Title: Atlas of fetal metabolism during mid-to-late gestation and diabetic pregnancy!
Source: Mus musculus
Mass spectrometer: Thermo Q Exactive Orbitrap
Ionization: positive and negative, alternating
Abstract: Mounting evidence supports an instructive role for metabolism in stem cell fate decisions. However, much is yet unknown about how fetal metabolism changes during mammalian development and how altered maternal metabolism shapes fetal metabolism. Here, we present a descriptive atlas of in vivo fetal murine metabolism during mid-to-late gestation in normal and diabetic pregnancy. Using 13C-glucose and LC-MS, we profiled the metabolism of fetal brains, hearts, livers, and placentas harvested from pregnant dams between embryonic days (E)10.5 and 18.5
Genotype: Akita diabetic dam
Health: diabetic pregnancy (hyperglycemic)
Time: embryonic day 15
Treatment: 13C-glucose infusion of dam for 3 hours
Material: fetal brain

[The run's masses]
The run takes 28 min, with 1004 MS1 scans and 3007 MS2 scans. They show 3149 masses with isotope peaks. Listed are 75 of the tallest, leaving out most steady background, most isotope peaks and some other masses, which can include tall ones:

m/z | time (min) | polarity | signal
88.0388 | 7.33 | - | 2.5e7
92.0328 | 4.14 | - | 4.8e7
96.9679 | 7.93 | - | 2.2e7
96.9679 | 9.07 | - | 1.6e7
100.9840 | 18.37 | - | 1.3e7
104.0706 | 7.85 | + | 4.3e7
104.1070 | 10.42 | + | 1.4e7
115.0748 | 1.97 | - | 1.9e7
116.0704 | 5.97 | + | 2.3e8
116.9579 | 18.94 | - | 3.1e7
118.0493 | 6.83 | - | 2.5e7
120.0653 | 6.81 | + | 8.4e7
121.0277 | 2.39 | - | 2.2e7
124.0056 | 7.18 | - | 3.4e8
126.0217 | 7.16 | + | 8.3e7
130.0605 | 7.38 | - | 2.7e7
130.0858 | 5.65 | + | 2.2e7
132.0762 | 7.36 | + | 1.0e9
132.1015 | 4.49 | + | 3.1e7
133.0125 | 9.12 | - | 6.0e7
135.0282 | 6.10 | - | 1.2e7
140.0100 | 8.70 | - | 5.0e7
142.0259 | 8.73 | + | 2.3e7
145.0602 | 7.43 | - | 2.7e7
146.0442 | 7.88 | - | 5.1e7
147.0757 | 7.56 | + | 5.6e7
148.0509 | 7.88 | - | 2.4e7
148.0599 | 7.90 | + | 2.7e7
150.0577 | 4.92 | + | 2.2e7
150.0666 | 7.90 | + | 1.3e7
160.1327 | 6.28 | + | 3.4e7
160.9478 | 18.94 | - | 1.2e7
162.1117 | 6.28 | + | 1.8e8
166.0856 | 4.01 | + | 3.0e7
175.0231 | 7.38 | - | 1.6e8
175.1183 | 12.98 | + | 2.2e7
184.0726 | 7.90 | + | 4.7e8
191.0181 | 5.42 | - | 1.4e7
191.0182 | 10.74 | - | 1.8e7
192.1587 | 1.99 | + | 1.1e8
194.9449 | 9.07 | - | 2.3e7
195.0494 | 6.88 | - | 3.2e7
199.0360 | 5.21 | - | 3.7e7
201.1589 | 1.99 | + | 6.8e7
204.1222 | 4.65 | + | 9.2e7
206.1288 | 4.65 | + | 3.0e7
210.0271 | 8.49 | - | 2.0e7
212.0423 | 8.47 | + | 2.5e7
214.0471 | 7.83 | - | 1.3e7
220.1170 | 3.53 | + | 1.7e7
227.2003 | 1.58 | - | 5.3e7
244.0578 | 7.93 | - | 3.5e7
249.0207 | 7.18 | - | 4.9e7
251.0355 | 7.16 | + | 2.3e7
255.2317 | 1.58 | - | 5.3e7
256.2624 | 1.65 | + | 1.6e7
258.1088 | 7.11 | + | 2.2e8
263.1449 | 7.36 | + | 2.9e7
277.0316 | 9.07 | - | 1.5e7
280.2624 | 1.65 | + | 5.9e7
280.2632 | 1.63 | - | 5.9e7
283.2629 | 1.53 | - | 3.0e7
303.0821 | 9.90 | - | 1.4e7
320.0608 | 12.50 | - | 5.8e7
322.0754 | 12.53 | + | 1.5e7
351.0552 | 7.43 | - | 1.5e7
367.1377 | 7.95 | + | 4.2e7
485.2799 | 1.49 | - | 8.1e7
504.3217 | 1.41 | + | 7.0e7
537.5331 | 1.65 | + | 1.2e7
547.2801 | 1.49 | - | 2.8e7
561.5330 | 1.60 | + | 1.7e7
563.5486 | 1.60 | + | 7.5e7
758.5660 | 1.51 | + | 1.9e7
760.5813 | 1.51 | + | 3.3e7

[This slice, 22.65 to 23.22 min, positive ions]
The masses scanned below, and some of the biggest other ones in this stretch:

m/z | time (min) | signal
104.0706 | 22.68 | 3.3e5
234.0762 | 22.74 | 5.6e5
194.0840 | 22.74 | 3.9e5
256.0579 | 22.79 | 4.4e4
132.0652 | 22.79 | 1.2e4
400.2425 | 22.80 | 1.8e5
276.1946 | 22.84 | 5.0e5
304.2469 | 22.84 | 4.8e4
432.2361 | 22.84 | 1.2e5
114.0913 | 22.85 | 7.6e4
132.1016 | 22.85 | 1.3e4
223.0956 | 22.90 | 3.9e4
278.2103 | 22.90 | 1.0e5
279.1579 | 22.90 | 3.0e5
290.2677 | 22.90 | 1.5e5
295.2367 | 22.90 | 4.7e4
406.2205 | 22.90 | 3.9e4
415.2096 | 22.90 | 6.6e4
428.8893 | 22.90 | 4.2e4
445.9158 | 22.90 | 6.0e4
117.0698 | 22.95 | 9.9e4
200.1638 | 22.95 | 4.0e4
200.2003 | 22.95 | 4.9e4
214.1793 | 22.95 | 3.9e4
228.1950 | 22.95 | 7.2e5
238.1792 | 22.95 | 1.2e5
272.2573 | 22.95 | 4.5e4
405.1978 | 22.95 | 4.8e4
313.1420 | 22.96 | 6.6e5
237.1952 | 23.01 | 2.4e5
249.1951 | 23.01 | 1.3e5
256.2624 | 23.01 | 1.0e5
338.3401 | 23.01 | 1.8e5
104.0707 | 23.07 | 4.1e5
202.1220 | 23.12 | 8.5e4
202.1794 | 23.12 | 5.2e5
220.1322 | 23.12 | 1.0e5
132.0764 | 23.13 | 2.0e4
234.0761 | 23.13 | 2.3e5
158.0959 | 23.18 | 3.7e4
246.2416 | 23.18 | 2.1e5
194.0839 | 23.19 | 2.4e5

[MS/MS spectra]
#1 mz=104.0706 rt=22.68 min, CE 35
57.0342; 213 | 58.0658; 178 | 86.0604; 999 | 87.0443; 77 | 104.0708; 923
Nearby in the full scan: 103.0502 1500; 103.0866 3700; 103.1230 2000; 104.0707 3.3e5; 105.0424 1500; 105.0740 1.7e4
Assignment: Tentatively 3-aminoisobutanoic acid, CC(CN)C(=O)O (C4H9NO2, [M+H]+). Confidence 0.62.
Peaks:
- m/z 104.0708 C4H10NO2+ precursor
- m/z 87.0443 C4H7O2+ loss of NH3
- m/z 86.0604 C4H8NO+ loss of H2O
- m/z 58.0658 C3H8N+ loss of CH2O2
- m/z 57.0342 C3H5O+ loss of CH5NO
Structure candidates for C4H9NO2 [M+H]+, most likely first:
- 3-aminoisobutanoic acid, CC(CN)C(=O)O 0.62
- other 0.38

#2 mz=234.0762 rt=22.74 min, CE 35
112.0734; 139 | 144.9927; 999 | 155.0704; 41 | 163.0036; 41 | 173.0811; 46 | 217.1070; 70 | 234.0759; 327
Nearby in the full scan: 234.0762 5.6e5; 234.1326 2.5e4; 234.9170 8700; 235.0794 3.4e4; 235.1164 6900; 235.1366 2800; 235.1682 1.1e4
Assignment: Tentatively C[N+](C)(CCO)CCCS(=O)(=O)[O-] (C7H17NO4S, [M+Na]+). Confidence 0.59. Class: Organic sulfonic acids and derivatives.
Peaks:
- m/z 234.0759 C7H17NNaO4S+ precursor
- m/z 163.0036 C3H8NaO4S+ loss of C4H9N
- m/z 144.9927 C3H6NaO3S+ loss of C4H11NO
- m/z 112.0734 C4H11NNaO+ loss of C3H6O3S
Structure candidates for C7H17NO4S [M+Na]+, most likely first:
- C[N+](C)(CCO)CCCS(=O)(=O)[O-] 0.59
- other 0.41

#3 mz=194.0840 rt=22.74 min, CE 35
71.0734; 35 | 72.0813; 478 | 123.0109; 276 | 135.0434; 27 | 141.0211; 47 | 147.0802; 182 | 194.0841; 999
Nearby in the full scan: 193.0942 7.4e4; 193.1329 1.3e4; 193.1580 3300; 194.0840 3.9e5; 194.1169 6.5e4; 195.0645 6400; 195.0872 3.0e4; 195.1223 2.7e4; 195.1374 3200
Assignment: Tentative composition C7H16NO3S+. Confidence 0.77.
Peaks:
- m/z 194.0841 C7H16NO3S+ precursor
- m/z 123.0109 C3H7O3S+ loss of C4H9N
- m/z 72.0813 C4H10N+ loss of C3H6O3S

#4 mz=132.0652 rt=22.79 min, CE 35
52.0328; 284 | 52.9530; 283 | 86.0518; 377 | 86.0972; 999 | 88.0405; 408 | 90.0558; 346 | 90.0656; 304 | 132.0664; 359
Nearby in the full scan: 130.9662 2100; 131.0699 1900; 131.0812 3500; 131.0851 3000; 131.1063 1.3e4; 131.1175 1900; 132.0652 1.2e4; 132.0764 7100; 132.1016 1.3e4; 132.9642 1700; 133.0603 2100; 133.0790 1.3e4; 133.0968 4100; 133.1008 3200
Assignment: Ion formula C5H10NO3+; adduct and structure open. A better scan would help confirm this. Much of the strong signal is not assigned to this ion. The spectrum may be mixed.

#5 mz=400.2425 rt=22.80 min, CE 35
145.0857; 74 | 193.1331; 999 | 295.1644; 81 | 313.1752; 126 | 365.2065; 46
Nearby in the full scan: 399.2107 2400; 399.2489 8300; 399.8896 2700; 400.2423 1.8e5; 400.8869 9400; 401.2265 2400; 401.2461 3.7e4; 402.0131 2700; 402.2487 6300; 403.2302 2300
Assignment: Ranked ion formulas (unconfirmed): C19H34N3O6+ 0.85. Top candidate: [M+H]+ of C19H33N3O6. Under C19H34N3O6+: fragment formulas: 365.2065 C19H29N2O5+, 313.1752 C15H25N2O5+, 295.1644 C15H23N2O4+, 193.1331 C11H17N2O+, 145.0857 C7H13O3+. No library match.

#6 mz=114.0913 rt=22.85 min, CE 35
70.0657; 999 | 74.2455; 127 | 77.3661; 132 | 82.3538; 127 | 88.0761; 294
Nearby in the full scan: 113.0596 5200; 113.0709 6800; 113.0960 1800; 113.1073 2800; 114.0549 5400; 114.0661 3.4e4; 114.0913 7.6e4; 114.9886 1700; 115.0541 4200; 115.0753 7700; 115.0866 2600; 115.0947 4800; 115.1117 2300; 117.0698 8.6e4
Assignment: Likely formula C6H11NO ([M+H]+, ion C6H12NO+). Confidence 0.86.
Peaks:
- m/z 88.0761 C4H10NO+ loss of C2H2
- m/z 70.0657 C4H8N+ loss of C2H4O
Structure candidates for C6H13NO2 [M+H-H2O]+, most likely first:
- 4-(2-Hydroxyethyl)morpholine, OCCN1CCOCC1 0.16
- other 0.84

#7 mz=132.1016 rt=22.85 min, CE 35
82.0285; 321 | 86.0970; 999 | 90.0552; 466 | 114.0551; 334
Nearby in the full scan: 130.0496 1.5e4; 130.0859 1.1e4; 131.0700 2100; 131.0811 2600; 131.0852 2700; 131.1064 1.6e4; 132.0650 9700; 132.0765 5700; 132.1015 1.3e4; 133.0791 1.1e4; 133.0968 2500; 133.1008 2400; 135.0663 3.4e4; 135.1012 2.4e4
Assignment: Likely formula C6H13NO2 ([M+H]+, ion C6H14NO2+). Confidence 0.90. Class: Carboxylic acids and derivatives. The spectrum may be mixed.
Peaks:
- m/z 90.0552 C3H8NO2+ loss of C3H6
- m/z 86.0970 C5H12N+ loss of CH2O2
Structure candidates for C6H13NO2 [M+H]+, most likely first:
- 2-(propan-2-ylamino)propanoic acid, CC(C)NC(C)C(=O)O 0.23
- 2-(propylamino)propanoic acid, CCCNC(C)C(=O)O 0.08
- Leucine, CC(C)CC(N)C(=O)O 0.03
- other 0.66

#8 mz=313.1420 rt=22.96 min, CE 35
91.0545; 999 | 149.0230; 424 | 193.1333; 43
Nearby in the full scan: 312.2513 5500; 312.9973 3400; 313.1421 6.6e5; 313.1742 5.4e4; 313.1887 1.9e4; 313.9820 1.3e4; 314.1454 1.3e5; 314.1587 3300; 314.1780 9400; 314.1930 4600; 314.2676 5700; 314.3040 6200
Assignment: [M+H]+ of C19H20O4; probably Benzyl butyl phthalate, CCCCOC(=O)c1ccccc1C(=O)OCc1ccccc1 or a near isomer. Confidence 0.86. Class: Benzene and substituted derivatives.
Peaks:
- m/z 149.0230 C8H5O3+ loss of C11H16O
- m/z 91.0545 C7H7+

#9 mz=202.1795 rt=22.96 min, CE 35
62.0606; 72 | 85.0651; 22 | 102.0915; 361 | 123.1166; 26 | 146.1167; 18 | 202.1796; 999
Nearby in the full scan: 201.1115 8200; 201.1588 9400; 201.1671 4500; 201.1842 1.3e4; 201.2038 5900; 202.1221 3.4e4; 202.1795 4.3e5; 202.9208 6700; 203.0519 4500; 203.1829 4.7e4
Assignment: [M+H]+ of C11H23NO2, probably 4-Hydroxy-1-(2-hydroxyethyl)-2,2,6,6-tetramethylpiperidine, CC1(C)CC(O)CC(C)(C)N1CCO. Confidence 0.78. Class: Piperidines.
Peaks:
- m/z 202.1796 C11H24NO2+ precursor
- m/z 146.1167 C7H16NO2+ loss of C4H8
- m/z 123.1166 C9H15+
- m/z 102.0915 C5H12NO+ loss of C6H12O
- m/z 85.0651 C5H9O+ loss of C6H15NO
- m/z 62.0606 C2H8NO+ loss of C9H16O
Structure candidates for C11H23NO2 [M+H]+, most likely first:
- 4-Hydroxy-1-(2-hydroxyethyl)-2,2,6,6-tetramethylpiperidine, CC1(C)CC(O)CC(C)(C)N1CCO 0.78
- 1-(2-hydroxyethyl)-2,2,5,6-tetramethylpiperidin-4-ol, CC1C(O)CC(C)(C)N(CCO)C1C 0.04
- 1-(2-hydroxyethyl)-2,2,5,5-tetramethylpiperidin-4-ol, CC1(C)CN(CCO)C(C)(C)CC1O 0.04
- other 0.14

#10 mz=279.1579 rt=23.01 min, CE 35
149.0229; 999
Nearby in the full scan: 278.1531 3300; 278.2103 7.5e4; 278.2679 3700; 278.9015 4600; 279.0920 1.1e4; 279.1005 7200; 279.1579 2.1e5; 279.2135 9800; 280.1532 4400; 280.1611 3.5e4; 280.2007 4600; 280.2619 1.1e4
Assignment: Tentatively MEHP, CCCCC(CC)COC(=O)c1ccccc1C(=O)O (C16H22O4, [M+H]+). Confidence 0.65. Class: Benzene and substituted derivatives.
Peaks:
- m/z 149.0229 C8H5O3+ loss of C8H18O
Structure candidates for C16H22O4 [M+H]+, most likely first:
- MEHP, CCCCC(CC)COC(=O)c1ccccc1C(=O)O 0.65
- Octyl hydrogen phthalate, CCCCCCCCOC(=O)c1ccccc1C(=O)O 0.04
- other 0.31

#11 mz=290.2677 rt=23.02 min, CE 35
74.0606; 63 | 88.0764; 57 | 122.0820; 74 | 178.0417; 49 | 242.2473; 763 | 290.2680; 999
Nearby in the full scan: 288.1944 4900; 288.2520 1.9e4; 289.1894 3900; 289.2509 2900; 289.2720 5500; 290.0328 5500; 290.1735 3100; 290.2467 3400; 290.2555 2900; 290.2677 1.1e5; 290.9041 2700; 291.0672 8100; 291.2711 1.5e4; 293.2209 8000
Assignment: Tentative composition C16H36NO3+. Confidence 0.90.
Peaks:
- m/z 290.2680 C16H36NO3+ precursor
- m/z 242.2473 C15H32NO+ loss of CH4O2
- m/z 122.0820 C4H12NO3+ loss of C12H24
- m/z 88.0764 C4H10NO+
- m/z 74.0606 C3H8NO+

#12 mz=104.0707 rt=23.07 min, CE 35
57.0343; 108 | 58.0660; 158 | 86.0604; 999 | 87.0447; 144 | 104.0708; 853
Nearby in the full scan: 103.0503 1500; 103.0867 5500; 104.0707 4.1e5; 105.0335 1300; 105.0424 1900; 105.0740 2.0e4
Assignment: Tentatively 3-aminoisobutanoic acid, CC(CN)C(=O)O (C4H9NO2, [M+H]+). Confidence 0.62.
Peaks:
- m/z 104.0708 C4H10NO2+ precursor
- m/z 87.0447 C4H7O2+ loss of NH3
- m/z 86.0604 C4H8NO+ loss of H2O
- m/z 58.0660 C3H8N+ loss of CH2O2
- m/z 57.0343 C3H5O+ loss of CH5NO
Structure candidates for C4H9NO2 [M+H]+, most likely first:
- 3-aminoisobutanoic acid, CC(CN)C(=O)O 0.62
- other 0.38

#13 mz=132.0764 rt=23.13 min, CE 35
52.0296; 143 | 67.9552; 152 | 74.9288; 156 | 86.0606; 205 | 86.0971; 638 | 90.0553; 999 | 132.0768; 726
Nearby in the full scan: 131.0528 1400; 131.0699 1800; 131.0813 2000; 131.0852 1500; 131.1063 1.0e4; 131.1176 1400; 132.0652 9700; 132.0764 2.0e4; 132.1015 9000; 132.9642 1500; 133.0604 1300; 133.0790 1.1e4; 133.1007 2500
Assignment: Low-mass fragments fit 90.0553 C3H8NO2+, 86.0606 C4H8NO+. No confident formula. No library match. The spectrum may be mixed.

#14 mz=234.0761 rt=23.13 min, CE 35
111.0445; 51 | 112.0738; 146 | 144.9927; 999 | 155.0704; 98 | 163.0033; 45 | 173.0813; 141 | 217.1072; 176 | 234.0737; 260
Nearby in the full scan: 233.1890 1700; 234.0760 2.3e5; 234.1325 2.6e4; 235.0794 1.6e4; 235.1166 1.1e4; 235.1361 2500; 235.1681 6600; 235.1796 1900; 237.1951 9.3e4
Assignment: Tentatively C[N+](C)(CCO)CCCS(=O)(=O)[O-] (C7H17NO4S, [M+Na]+). Confidence 0.59. Class: Organic sulfonic acids and derivatives.
Peaks:
- m/z 163.0033 C3H8NaO4S+ loss of C4H9N
- m/z 144.9927 C3H6NaO3S+ loss of C4H11NO
- m/z 112.0738 C4H11NNaO+ loss of C3H6O3S
- m/z 111.0445 C6H7O2+
Structure candidates for C7H17NO4S [M+Na]+, most likely first:
- C[N+](C)(CCO)CCCS(=O)(=O)[O-] 0.59
- other 0.41

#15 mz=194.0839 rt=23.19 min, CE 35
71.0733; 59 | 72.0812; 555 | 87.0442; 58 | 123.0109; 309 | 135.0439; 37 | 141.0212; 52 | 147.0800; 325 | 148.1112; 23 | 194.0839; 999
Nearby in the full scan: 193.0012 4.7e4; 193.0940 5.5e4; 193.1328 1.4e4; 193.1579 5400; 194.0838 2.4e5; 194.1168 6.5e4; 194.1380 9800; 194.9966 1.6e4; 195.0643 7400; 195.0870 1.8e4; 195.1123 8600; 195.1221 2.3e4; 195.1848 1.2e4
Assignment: Likely formula C7H17NO4S ([M+H-H2O]+, ion C7H16NO3S+). A better scan would help confirm this. Confidence 0.71.
Peaks:
- m/z 194.0839 C7H16NO3S+ precursor
- m/z 123.0109 C3H7O3S+ loss of C4H9N
- m/z 87.0442 C4H7O2+ loss of C3H9NOS
- m/z 72.0812 C4H10N+ loss of C3H6O3S
Structure candidates for C7H17NO4S [M+H-H2O]+, most likely first:
- 3-[2-hydroxypropyl(methyl)amino]propane-1-sulfonic acid, CC(O)CN(C)CCCS(=O)(=O)O 0.32
- other 0.68

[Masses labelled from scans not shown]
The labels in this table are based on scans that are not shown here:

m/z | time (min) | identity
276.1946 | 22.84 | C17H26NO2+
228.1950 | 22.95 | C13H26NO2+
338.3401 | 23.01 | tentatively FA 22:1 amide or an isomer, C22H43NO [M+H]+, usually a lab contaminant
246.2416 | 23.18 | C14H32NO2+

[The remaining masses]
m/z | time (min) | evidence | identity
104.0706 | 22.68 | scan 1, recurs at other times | tentatively 3-aminoisobutanoic acid, C4H9NO2 [M+H]+ (perhaps background, or a peak's tail)
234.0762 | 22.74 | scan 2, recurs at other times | tentatively C[N+](C)(CCO)CCCS(=O)(=O)[O-], C7H17NO4S [M+Na]+, usually a lab contaminant (perhaps background, or a peak's tail)
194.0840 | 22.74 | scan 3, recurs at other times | tentatively C7H16NO3S+ (perhaps background, or a peak's tail)
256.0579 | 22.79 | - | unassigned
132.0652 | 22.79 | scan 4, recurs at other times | probably C5H10NO3+ (the spectrum may be mixed) (perhaps background, or a peak's tail)
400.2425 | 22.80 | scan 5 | unassigned
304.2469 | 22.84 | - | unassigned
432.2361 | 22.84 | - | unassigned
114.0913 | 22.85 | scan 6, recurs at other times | probably C6H11NO [M+H]+ (perhaps background, or a peak's tail)
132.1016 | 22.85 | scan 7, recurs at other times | probably C6H13NO2 [M+H]+ (the spectrum may be mixed) (perhaps background, or a peak's tail)
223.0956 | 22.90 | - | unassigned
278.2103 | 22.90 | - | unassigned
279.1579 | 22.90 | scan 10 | tentatively MEHP, C16H22O4 [M+H]+, usually a lab contaminant
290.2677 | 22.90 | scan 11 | tentatively C16H36NO3+
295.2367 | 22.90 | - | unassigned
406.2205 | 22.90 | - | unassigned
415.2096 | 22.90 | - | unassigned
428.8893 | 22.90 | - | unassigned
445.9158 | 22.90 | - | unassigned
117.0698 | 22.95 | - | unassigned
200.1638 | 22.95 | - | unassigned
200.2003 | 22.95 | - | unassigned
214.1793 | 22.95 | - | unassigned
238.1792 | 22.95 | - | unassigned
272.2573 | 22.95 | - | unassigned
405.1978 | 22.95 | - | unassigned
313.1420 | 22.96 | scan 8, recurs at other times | likely Benzyl butyl phthalate or an isomer, C19H20O4 [M+H]+, usually a lab contaminant (perhaps background, or a peak's tail)
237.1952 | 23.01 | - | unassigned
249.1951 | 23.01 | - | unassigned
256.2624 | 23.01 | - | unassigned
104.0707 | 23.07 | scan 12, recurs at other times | tentatively 3-aminoisobutanoic acid, C4H9NO2 [M+H]+ (perhaps background, or a peak's tail)
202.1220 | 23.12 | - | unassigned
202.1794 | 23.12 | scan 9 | likely 4-Hydroxy-1-(2-hydroxyethyl)-2,2,6,6-tetramethylpiperidine, C11H23NO2 [M+H]+, usually a lab contaminant
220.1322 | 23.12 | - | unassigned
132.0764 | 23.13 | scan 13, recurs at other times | unassigned (perhaps background, or a peak's tail)
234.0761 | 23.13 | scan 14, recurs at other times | tentatively C[N+](C)(CCO)CCCS(=O)(=O)[O-], C7H17NO4S [M+Na]+, usually a lab contaminant (perhaps background, or a peak's tail)
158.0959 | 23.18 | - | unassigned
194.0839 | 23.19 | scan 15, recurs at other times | probably C7H17NO4S [M+H-H2O]+ (perhaps background, or a peak's tail)